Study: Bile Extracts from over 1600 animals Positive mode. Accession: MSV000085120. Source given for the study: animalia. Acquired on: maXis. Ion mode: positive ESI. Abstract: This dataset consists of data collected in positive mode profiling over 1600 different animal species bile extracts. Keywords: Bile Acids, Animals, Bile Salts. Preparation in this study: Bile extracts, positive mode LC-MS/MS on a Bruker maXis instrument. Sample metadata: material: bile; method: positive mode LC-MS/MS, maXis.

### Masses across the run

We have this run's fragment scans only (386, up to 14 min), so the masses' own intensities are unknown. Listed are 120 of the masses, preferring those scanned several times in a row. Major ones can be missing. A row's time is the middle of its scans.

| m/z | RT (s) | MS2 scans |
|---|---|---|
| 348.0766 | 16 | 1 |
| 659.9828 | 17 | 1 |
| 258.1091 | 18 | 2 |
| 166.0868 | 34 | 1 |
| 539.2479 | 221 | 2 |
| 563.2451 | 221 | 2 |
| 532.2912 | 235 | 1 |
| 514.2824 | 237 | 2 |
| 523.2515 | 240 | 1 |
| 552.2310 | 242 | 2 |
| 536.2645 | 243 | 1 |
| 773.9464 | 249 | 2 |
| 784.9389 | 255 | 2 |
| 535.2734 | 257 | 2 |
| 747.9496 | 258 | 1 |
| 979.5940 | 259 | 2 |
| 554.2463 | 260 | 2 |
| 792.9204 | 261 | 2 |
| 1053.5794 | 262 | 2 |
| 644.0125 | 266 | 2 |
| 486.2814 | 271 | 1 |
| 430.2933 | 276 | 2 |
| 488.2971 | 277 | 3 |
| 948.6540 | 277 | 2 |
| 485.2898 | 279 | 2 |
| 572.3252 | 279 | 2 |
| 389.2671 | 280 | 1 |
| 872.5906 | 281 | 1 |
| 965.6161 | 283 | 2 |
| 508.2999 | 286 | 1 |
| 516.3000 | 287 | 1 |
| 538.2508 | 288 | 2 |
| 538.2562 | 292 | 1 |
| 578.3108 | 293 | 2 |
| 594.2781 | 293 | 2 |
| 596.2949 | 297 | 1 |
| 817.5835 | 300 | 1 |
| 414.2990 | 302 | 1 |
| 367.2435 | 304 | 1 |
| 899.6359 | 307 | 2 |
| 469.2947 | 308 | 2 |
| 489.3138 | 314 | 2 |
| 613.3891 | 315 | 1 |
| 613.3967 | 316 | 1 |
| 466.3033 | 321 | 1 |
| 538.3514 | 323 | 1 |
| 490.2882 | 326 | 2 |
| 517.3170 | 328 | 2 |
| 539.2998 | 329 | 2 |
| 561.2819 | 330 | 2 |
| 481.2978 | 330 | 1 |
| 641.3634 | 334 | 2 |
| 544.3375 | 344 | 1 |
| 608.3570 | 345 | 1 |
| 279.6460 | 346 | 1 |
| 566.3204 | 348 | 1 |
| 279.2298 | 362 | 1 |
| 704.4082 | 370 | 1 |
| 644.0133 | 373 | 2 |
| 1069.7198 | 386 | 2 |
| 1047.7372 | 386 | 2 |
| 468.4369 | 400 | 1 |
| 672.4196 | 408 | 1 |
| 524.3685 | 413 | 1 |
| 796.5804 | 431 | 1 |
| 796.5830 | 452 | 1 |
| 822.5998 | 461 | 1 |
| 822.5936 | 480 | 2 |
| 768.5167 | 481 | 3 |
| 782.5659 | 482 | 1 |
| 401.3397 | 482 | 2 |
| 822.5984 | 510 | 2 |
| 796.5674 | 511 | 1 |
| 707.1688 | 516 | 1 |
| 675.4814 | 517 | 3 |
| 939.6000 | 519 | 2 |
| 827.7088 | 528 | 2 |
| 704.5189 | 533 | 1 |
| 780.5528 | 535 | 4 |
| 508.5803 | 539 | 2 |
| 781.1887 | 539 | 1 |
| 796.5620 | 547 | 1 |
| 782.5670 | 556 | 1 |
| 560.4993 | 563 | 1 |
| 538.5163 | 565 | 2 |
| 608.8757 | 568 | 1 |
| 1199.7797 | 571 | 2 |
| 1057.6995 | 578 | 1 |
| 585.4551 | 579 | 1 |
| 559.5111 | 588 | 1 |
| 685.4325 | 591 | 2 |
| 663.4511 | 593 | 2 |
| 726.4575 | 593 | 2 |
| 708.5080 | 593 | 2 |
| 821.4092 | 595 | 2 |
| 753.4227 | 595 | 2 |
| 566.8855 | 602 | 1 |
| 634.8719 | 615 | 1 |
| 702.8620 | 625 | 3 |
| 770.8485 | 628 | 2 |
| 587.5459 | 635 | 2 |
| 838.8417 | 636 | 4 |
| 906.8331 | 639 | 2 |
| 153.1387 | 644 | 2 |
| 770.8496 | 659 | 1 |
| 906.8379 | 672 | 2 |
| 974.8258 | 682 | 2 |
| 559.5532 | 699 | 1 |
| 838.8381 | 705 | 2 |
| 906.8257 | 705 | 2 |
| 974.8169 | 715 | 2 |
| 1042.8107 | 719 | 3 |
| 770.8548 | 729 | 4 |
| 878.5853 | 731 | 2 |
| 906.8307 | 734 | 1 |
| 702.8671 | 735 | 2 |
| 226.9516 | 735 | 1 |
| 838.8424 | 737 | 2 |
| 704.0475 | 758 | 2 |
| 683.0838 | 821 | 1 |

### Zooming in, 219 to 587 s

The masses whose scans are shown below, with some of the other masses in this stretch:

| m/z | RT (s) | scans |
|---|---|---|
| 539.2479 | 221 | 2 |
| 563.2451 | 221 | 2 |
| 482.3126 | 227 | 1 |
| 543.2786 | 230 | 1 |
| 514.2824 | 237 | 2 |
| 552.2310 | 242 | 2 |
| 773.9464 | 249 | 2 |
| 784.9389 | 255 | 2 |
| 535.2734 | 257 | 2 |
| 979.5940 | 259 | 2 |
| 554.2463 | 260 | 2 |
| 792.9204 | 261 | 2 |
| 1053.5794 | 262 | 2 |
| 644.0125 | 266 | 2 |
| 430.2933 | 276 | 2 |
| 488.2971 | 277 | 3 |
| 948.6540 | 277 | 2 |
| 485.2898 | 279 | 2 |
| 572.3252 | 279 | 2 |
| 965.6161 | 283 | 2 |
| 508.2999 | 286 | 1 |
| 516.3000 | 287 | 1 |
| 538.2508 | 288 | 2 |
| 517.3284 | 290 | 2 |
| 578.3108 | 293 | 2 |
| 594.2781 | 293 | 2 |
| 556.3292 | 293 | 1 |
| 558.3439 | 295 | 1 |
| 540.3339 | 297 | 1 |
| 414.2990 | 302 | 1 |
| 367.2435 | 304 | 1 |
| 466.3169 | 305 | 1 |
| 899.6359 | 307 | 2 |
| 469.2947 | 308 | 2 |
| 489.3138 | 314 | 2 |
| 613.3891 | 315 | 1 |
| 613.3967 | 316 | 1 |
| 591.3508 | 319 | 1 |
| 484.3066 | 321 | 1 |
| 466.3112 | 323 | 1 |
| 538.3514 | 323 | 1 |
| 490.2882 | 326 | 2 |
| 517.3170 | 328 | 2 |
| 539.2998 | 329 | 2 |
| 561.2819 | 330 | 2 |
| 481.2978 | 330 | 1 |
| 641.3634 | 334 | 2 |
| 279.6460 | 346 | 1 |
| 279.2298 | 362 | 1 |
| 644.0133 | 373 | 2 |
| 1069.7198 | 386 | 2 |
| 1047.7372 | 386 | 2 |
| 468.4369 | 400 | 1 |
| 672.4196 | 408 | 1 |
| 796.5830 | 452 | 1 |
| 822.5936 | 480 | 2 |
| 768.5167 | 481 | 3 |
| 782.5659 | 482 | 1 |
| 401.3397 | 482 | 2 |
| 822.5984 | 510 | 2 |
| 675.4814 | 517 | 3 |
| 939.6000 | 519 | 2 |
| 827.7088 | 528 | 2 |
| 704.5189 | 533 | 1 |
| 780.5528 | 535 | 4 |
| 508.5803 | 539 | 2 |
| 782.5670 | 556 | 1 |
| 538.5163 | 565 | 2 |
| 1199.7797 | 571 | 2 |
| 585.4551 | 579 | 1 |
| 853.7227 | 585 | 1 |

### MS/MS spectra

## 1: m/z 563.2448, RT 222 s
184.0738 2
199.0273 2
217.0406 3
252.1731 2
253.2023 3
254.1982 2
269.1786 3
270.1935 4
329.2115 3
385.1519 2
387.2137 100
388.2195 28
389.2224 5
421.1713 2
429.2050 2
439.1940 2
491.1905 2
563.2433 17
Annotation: Tentative composition C27H40NaO11+.
Peaks: 387.2137 C21H32NaO5+ loss of C6H8O6; 563.2433 C27H40NaO11+ (precursor)

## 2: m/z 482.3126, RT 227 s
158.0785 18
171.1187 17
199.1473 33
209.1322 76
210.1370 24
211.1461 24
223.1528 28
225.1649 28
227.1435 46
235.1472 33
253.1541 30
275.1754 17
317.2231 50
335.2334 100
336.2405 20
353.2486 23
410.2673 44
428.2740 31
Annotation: Tentative composition C26H44NO7+. This ion alone may not settle the call.
Peaks: 199.1473 C15H19+; 209.1322 C16H17+; 211.1461 C16H19+; 223.1528 C10H23O5+; 225.1649 C17H21+; 227.1435 C16H19O+; 235.1472 C18H19+; 317.2231 C24H29+; 335.2334 C24H31O+; 336.2405 C16H34NO6+ loss of C10H10O; 353.2486 C24H33O2+; 410.2673 C26H36NO3+

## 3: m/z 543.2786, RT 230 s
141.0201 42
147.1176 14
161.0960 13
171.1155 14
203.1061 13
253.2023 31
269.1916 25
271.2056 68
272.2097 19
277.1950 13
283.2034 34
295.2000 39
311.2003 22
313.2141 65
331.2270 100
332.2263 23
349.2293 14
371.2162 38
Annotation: Tentative composition C27H43O11+.
Peaks: 147.1176 C11H15+; 161.0960 C11H13O+; 171.1155 C13H15+; 203.1061 C13H15O2+; 269.1916 C19H25O+; 271.2056 C19H27O+; 277.1950 C21H25+; 283.2034 C20H27O+; 313.2141 C21H29O2+; 331.2270 C21H31O3+
Chance of each structure for C27H42O11 [M+H]+: Cortolone-3-glucuronide, CC12CC(OC3OC(C(=O)O)C(O)C(O)C3O)CCC1CCC1C2C(=O)CC2(C)C1CCC2(O)C(O)CO (0.40); CC12CCC(OC3OC(C(=O)O)C(O)C(O)C3O)CC1CCC1C2C(=O)CC2(C)C1CCC2(O)C(O)CO (0.03); not listed (0.57)

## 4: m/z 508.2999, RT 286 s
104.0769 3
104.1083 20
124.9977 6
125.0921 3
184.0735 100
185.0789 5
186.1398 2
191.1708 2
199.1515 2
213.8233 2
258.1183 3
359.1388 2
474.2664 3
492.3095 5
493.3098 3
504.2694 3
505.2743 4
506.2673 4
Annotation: C24H47NO8P+; most likely C24H46NO8P as [M+H]+. No structure assigned.
Peaks: 104.1083 C5H14NO+; 184.0735 C5H15NO4P+

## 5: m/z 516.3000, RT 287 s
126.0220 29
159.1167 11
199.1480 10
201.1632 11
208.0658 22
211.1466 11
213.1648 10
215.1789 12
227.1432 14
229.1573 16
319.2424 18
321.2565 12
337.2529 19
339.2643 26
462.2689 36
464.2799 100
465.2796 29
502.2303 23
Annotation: The ion is C26H46NO7S+.
Peaks: 126.0220 C2H8NO3S+; 159.1167 C12H15+; 199.1480 C15H19+; 201.1632 C15H21+; 211.1466 C16H19+; 215.1789 C16H23+; 227.1432 C16H19O+; 229.1573 C16H21O+; 321.2565 C24H33+; 339.2643 C24H35O+; 462.2689 C26H40NO4S+ loss of 3 H2O; 465.2796 C26H41O7+

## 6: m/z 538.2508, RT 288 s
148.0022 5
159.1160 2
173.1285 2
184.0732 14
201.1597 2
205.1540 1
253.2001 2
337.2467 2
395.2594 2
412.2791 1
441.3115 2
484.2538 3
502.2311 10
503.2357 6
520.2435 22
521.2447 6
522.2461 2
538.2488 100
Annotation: Precursor loses H2O to 520.2435, 2 H2O to 502.2311. Formula candidates: C27H37N3NaO7+, score 0.32. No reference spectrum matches.

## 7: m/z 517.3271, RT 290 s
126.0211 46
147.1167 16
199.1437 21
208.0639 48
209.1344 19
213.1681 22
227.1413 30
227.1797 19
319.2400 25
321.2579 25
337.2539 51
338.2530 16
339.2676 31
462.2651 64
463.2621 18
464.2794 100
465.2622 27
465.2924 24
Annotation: [M+NH4]+ of C26H45NO6S; best candidate, uncertain: Taurodeoxycholic acid, CC(CCC(=O)NCCS(=O)(=O)O)C1CCC2C3CCC4CC(O)CCC4(C)C3CC(O)C12C.
Peaks: 126.0211 C2H8NO3S+; 147.1167 C11H15+; 199.1437 C10H19N2O2+; 208.0639 C7H14NO4S+; 209.1344 C13H21S+; 213.1681 C13H25S+; 227.1413 C16H19O+; 227.1797 C17H23+; 464.2794 C26H42NO4S+ loss of 2 H2O + NH3
Chance of each structure for C26H45NO6S [M+NH4]+: Taurodeoxycholic acid, CC(CCC(=O)NCCS(=O)(=O)O)C1CCC2C3CCC4CC(O)CCC4(C)C3CC(O)C12C (0.55); CC(CCC(=O)NCCS(=O)(=O)O)C1CCC2C3C(O)CC4CCCCC4(C)C3CC(O)C12C (0.05); CC(CCC(=O)NCCS(=O)(=O)O)C1CCC2C1C(C)CC1C2C(O)CC2CC(O)CCC21C (0.04); not listed (0.36)

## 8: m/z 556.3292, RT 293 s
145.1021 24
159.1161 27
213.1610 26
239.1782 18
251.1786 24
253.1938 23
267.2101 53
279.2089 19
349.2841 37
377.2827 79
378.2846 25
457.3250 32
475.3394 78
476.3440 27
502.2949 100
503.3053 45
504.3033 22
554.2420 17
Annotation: C29H50NO7S+; most likely C29H49NO7S as [M+H]+. No structure assigned. Likely class: Steroids and steroid derivatives.
Peaks: 145.1021 C11H13+; 159.1161 C12H15+; 239.1782 C18H23+; 251.1786 C19H23+; 253.1938 C19H25+; 267.2101 C20H27+; 279.2089 C21H27+; 377.2827 C27H37O+; 475.3394 C29H47O5+ loss of H3NO2S; 503.3053 C26H47O7S+ loss of C3H3N; 504.3033 C25H46NO7S+ loss of C4H4
Chance of each structure for C29H49NO7S [M+H]+: CC(=CCCC(C)C1CCC2C3C(O)CC4CC(O)CCC4(C)C3CC(O)C12C)C(=O)NCCS(=O)(=O)O (in silico) (0.12); not listed (0.88)

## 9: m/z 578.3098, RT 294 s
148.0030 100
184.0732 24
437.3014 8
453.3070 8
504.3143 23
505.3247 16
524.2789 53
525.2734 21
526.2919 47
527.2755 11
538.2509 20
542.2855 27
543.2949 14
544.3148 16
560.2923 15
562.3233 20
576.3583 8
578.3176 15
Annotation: Appears at about the same time as scan 8, and the two masses fit one molecule, C29H49NO7S, as [M+H]+ there and [M+Na]+ here. The ion is then C29H49NNaO7S+.

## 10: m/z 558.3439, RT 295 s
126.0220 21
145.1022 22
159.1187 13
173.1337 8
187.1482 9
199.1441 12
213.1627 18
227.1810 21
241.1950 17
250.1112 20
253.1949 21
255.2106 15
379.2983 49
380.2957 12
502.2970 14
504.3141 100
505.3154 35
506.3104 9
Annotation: [M+H]+ of C29H51NO7S; a weak lead is CC(CCCC(C)C1CCC2C3C(O)CC4CC(O)CCC4(C)C3CC(O)C12C)C(=O)NCCS(=O)(=O)O or something close to it.
Peaks: 126.0220 C2H8NO3S+; 145.1022 C11H13+; 159.1187 C9H19S+; 173.1337 C13H17+; 187.1482 C14H19+; 213.1627 C16H21+; 241.1950 C18H25+; 250.1112 C10H20NO4S+; 253.1949 C19H25+; 255.2106 C19H27+; 379.2983 C27H39O+; 504.3141 C29H46NO4S+ loss of 3 H2O; 506.3104 C25H48NO7S+ loss of C4H4
Chance of each structure for C29H51NO7S [M+H]+: CC(CCCC(C)C1CCC2C3C(O)CC4CC(O)CCC4(C)C3CC(O)C12C)C(=O)NCCS(=O)(=O)O (0.27); CC(CCCC(C)C1C(O)CC2C3C(O)CC4CC(O)CCC4(C)C3CCC21C)C(=O)NCCS(=O)(=O)O (in silico) (0.06); CC(CCCC(C)C1CCC2C3C(O)CC4CC(O)CC(O)C4(C)C3CCC12C)C(=O)NCCS(=O)(=O)O (0.05); not listed (0.62)

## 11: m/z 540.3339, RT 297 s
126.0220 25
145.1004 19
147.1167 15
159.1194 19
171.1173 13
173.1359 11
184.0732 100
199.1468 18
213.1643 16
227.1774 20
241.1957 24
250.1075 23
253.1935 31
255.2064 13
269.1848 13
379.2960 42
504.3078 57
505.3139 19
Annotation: Appears at about the same time as scan 10, and the two masses fit one molecule, C29H51NO7S, as [M+H]+ there and [M+H-H2O]+ here. Without that clue: Fragments with one fitting formula: 147.1167 C11H15+. No formula scored well. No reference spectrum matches.

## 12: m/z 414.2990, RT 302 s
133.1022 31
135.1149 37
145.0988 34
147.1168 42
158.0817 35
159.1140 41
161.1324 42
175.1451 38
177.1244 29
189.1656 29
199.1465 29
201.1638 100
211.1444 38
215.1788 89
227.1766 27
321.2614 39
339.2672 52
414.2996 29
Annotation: [M+H-2H2O]+ of C26H43NO5; best candidate, uncertain: glycodeoxycholic acid, CC(CCC(=O)NCC(=O)O)C1CCC2C3CCC4CC(O)CCC4(C)C3CC(O)C12C. A better scan would help confirm this.
Peaks: 133.1022 C10H13+; 147.1168 C11H15+; 158.0817 C7H12NO3+; 161.1324 C12H17+; 199.1465 C15H19+; 201.1638 C15H21+; 215.1788 C16H23+ loss of C10H17NO3; 339.2672 C24H35O+ loss of C2H5NO2; 414.2996 C26H40NO3+ (precursor)
Chance of each structure for C26H43NO5 [M+H-2H2O]+: glycodeoxycholic acid, CC(CCC(=O)NCC(=O)O)C1CCC2C3CCC4CC(O)CCC4(C)C3CC(O)C12C (0.51); Glycoursodeoxycholic acid, CC(CCC(=O)NCC(=O)O)C1CCC2C3C(O)CC4CC(O)CCC4(C)C3CCC12C (0.06); not listed (0.43)

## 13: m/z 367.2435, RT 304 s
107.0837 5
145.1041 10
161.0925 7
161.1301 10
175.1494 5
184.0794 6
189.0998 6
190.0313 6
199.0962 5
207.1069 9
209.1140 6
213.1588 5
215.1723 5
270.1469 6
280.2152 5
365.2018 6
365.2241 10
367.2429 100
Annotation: Tentative composition C19H36NaO5+. This ion alone may not settle the call.

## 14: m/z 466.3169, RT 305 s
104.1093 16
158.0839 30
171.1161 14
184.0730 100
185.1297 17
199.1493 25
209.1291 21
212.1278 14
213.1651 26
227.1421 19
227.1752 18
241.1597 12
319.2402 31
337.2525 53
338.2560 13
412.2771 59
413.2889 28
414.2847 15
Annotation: No formula scored well. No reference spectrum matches.

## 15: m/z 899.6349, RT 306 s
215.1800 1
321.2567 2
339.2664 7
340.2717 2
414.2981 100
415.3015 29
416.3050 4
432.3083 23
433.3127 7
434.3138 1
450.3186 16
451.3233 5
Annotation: The ion is C52H87N2O10+. A better scan would help confirm this.
Peaks: 414.2981 C26H40NO3+; 432.3083 C26H42NO4+

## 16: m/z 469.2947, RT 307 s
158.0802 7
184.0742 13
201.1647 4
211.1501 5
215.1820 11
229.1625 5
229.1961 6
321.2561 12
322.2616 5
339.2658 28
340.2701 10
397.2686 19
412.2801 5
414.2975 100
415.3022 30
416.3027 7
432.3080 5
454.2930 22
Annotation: Tentative composition C27H42NaO5+. This ion alone may not settle the call. Some main peaks are unassigned, so the spectrum may be mixed.

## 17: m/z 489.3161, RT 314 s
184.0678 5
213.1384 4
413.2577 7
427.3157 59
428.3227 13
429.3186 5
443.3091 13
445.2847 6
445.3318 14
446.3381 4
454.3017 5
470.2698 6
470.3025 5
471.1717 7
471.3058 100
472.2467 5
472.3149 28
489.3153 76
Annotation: C27H46NaO6+; most likely C27H46O6 as [M+Na]+. No structure assigned. Likely class: Steroids and steroid derivatives.
Peaks: 427.3157 C26H44NaO3+ loss of CH2O3; 443.3091 C26H44NaO4+ loss of CH2O2; 445.3318 C26H46NaO4+ loss of CO2; 471.3058 C27H44NaO5+ loss of H2O; 489.3153 C27H46NaO6+ (precursor)
Chance of each structure for C27H46O6 [M+Na]+: CC(CCC(O)C(C)C(=O)O)C1CCC2C3C(O)CC4CC(O)CCC4(C)C3CC(O)C12C (0.07); CC(CCCC(C)(O)C(=O)O)C1CCC2C3C(O)CC4CC(O)CCC4(C)C3CC(O)C12C (0.05); not listed (0.88)

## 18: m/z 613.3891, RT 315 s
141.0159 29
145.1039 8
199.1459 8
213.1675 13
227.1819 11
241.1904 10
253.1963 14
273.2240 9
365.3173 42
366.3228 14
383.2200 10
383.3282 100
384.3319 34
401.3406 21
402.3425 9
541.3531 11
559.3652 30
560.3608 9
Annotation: C33H57O10+; most likely C33H56O10 as [M+H]+. No structure assigned. A better scan would help confirm this.
Peaks: 199.1459 C15H19+; 253.1963 C19H25+; 383.3282 C27H43O+; 401.3406 C27H45O2+; 541.3531 C33H49O6+; 559.3652 C33H51O7+ loss of 3 H2O
Chance of each structure for C33H56O10 [M+H]+: cholestane-3,7,12,25-tetrol-3-glucuronide, CC(CCCC(C)(C)O)C1CCC2C3C(O)CC4CC(OC5OC(C(=O)O)C(O)C(O)C5O)CCC4(C)C3CC(O)C12C (0.41); CC(C)CC(CC(C)C1CCC2C3C(O)CC4CC(O)CCC4(C)C3CC(O)C12C)OC1OC(C(=O)O)C(O)C(O)C1O (0.05); not listed (0.54)

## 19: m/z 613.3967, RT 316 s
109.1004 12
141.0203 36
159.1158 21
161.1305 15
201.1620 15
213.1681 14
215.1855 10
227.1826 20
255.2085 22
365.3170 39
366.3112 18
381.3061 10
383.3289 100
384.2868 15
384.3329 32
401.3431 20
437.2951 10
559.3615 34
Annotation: C33H57O10+; most likely C33H56O10 as [M+H]+. No structure assigned. Likely class: Steroids and steroid derivatives.
Peaks: 109.1004 C8H13+; 159.1158 C12H15+; 201.1620 C15H21+; 255.2085 C19H27+; 383.3289 C27H43O+; 401.3431 C27H45O2+; 559.3615 C33H51O7+ loss of 3 H2O
Chance of each structure for C33H56O10 [M+H]+: cholestane-3,7,12,25-tetrol-3-glucuronide, CC(CCCC(C)(C)O)C1CCC2C3C(O)CC4CC(OC5OC(C(=O)O)C(O)C(O)C5O)CCC4(C)C3CC(O)C12C (0.23); not listed (0.77)

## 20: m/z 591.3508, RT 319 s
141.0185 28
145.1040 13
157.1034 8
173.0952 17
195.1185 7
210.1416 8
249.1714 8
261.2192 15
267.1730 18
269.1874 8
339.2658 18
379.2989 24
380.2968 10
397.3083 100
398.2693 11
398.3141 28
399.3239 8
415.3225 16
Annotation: Tentative composition C33H51O9+.
Peaks: 141.0185 C6H5O4+; 173.0952 C12H13O+; 195.1185 C15H15+; 249.1714 C12H25O5+; 261.2192 C18H29O+; 267.1730 C19H23O+; 269.1874 C19H25O+; 339.2658 C24H35O+; 379.2989 C27H39O+; 397.3083 C27H41O2+ loss of C6H10O7; 399.3239 C27H43O2+ loss of C6H8O7; 415.3225 C27H43O3+ loss of C6H8O6

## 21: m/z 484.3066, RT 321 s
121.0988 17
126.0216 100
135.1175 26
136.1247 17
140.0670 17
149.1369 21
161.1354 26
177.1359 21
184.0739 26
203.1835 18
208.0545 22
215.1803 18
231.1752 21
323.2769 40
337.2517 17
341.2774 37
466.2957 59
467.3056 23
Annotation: [M+H]+ of C26H45NO5S, probably Taurolithocholic acid, CC(CCC(=O)NCCS(=O)(=O)O)C1CCC2C3CCC4CC(O)CCC4(C)C3CCC12C.
Peaks: 126.0216 C2H8NO3S+; 135.1175 C10H15+; 161.1354 C9H21S+; 203.1835 C12H27S+; 323.2769 C21H39S+ loss of C5H7NO5; 337.2517 C24H33O+; 466.2957 C26H44NO4S+ loss of H2O
Chance of each structure for C26H45NO5S [M+H]+: Taurolithocholic acid, CC(CCC(=O)NCCS(=O)(=O)O)C1CCC2C3CCC4CC(O)CCC4(C)C3CCC12C (0.81); not listed (0.19)

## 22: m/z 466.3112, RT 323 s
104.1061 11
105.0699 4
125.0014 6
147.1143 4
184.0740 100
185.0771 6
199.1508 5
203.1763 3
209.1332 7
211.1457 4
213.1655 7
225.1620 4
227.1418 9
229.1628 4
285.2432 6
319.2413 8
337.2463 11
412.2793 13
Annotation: Precursor loses 3 H2O to 412.2793. Fragments with one fitting formula: 104.1061 C5H14NO+. No formula scored well. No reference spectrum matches.

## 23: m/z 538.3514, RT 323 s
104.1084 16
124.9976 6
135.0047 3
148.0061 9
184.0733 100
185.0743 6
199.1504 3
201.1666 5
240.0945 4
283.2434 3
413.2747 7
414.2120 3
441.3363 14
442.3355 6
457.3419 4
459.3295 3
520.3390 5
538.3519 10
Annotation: C26H53NO8P+; most likely C26H52NO8P as [M+H]+. No structure assigned.
Peaks: 104.1084 C5H14NO+; 184.0733 C5H15NO4P+; 520.3390 C26H51NO7P+ loss of H2O; 538.3519 C26H53NO8P+ (precursor)

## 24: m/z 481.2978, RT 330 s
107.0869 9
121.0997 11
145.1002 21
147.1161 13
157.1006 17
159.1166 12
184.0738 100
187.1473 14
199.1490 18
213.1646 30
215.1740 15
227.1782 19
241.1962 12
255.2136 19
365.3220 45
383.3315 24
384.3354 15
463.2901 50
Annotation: Precursor loses H2O to 463.2901. Formula candidates: C27H45O5S+, score 0.85. Assuming C27H45O5S+: peaks explained: 463.2901 C27H43O4S+, 383.3315 C27H43O+, 365.3220 C24H45S+, 255.2136 C16H31S+, 227.1782 C17H23+, 199.1490 C15H19+, 187.1473 C14H19+, 159.1166 C12H15+, 157.1006 C12H13+, 147.1161 C11H15+, 145.1002 C11H13+, 121.0997 C9H13+, 107.0869 C8H11+. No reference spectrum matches.

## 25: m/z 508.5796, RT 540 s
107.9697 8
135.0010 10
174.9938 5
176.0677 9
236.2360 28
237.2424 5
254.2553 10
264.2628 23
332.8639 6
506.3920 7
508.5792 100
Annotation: Tentative composition C35H74N+. A better scan would help confirm this.

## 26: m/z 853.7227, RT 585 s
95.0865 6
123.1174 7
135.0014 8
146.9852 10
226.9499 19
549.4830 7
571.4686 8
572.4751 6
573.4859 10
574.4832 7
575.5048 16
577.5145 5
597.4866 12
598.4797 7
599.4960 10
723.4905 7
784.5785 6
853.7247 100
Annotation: Tentative composition C53H98NaO6+. This spectrum alone may not be enough to confirm it.

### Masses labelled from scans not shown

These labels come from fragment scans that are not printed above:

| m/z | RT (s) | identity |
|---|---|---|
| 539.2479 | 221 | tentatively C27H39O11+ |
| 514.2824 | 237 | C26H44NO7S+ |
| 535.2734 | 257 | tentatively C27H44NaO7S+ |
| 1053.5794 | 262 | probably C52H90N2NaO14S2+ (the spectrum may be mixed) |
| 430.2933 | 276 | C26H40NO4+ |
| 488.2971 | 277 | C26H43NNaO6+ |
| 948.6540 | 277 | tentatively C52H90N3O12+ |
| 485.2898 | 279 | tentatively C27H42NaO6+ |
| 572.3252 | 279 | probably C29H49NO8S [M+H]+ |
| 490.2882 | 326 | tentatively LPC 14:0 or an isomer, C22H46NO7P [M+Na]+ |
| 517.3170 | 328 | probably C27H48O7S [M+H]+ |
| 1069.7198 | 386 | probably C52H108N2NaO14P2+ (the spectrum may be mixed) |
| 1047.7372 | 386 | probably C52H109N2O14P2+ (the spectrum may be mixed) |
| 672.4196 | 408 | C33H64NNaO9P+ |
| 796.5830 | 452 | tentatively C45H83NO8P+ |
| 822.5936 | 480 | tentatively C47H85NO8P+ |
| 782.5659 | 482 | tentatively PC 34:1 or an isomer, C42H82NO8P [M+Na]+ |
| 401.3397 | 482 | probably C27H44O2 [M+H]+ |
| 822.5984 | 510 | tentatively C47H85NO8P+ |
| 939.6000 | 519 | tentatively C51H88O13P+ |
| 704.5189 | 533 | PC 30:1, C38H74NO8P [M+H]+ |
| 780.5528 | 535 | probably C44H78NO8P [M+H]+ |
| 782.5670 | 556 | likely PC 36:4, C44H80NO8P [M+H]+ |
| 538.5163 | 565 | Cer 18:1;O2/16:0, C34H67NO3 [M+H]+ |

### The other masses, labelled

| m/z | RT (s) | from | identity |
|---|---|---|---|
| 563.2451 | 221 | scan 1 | tentatively C27H40NaO11+ |
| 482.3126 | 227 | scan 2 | tentatively C26H44NO7+ |
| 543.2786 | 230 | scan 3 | tentatively C27H43O11+ |
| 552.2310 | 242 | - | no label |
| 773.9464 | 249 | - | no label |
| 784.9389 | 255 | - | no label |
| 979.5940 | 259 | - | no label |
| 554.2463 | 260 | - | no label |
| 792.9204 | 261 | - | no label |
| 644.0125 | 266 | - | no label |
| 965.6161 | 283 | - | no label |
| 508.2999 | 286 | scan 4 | probably C24H46NO8P [M+H]+ |
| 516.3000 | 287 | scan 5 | C26H46NO7S+ |
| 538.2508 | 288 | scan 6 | no label |
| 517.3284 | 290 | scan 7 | tentatively Taurodeoxycholic acid, C26H45NO6S [M+NH4]+ |
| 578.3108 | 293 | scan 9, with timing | probably [M+Na]+ of the molecule that gives 556.3292 (C29H49NO7S) |
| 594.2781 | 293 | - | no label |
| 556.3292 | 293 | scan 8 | probably C29H49NO7S [M+H]+ |
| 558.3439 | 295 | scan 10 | tentatively CC(CCCC(C)C1CCC2C3C(O)CC4CC(O)CCC4(C)C3CC(O)C12C)C(=O)NCCS(=O)(=O)O or an isomer, C29H51NO7S [M+H]+ |
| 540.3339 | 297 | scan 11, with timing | probably [M+H-H2O]+ of the molecule that gives 558.3439 (C29H51NO7S) |
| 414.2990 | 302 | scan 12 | tentatively glycodeoxycholic acid, C26H43NO5 [M+H-2H2O]+ |
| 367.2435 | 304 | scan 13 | tentatively C19H36NaO5+ |
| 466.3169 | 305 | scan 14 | no label |
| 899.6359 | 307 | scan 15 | probably C52H87N2O10+ |
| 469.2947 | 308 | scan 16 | tentatively C27H42NaO5+ (the spectrum may be mixed) |
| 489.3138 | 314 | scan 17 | probably C27H46O6 [M+Na]+ |
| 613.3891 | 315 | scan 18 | probably C33H56O10 [M+H]+ |
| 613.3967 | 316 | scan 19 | probably C33H56O10 [M+H]+ |
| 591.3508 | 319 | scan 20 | tentatively C33H51O9+ |
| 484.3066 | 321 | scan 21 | likely Taurolithocholic acid, C26H45NO5S [M+H]+ |
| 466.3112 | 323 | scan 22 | no label |
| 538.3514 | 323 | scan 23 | probably C26H52NO8P [M+H]+ |
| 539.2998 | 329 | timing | probably [M+Na]+ of the molecule that gives 517.3170 (C27H48O7S) |
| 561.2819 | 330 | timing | probably [M+2Na-H]+ of the molecule that gives 517.3170 (C27H48O7S) |
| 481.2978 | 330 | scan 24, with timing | probably [M+H-2H2O]+ of the molecule that gives 517.3170 (C27H48O7S) |
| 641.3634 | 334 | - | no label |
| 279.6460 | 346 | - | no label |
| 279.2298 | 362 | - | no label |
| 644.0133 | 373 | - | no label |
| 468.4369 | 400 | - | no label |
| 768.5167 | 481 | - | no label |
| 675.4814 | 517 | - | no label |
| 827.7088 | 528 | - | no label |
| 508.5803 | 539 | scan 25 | tentatively C35H74N+ |
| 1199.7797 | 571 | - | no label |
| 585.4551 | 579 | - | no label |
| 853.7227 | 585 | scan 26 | tentatively C53H98NaO6+ |

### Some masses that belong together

- At 293 s, 2 masses probably come from one molecule, C29H49NO7S: 556.3292 [M+H]+ and 578.3108 [M+Na]+.
- At 295 s, 2 masses probably come from one molecule, tentatively CC(CCCC(C)C1CCC2C3C(O)CC4CC(O)CCC4(C)C3CC(O)C12C)C(=O)NCCS(=O)(=O)O or an isomer (C29H51NO7S): 558.3439 [M+H]+ and 540.3339 [M+H-H2O]+.
- At 328 s, 4 masses probably come from one molecule, C27H48O7S: 517.3170 [M+H]+, 539.2998 [M+Na]+, 481.2978 [M+H-2H2O]+ and 561.2819 [M+2Na-H]+.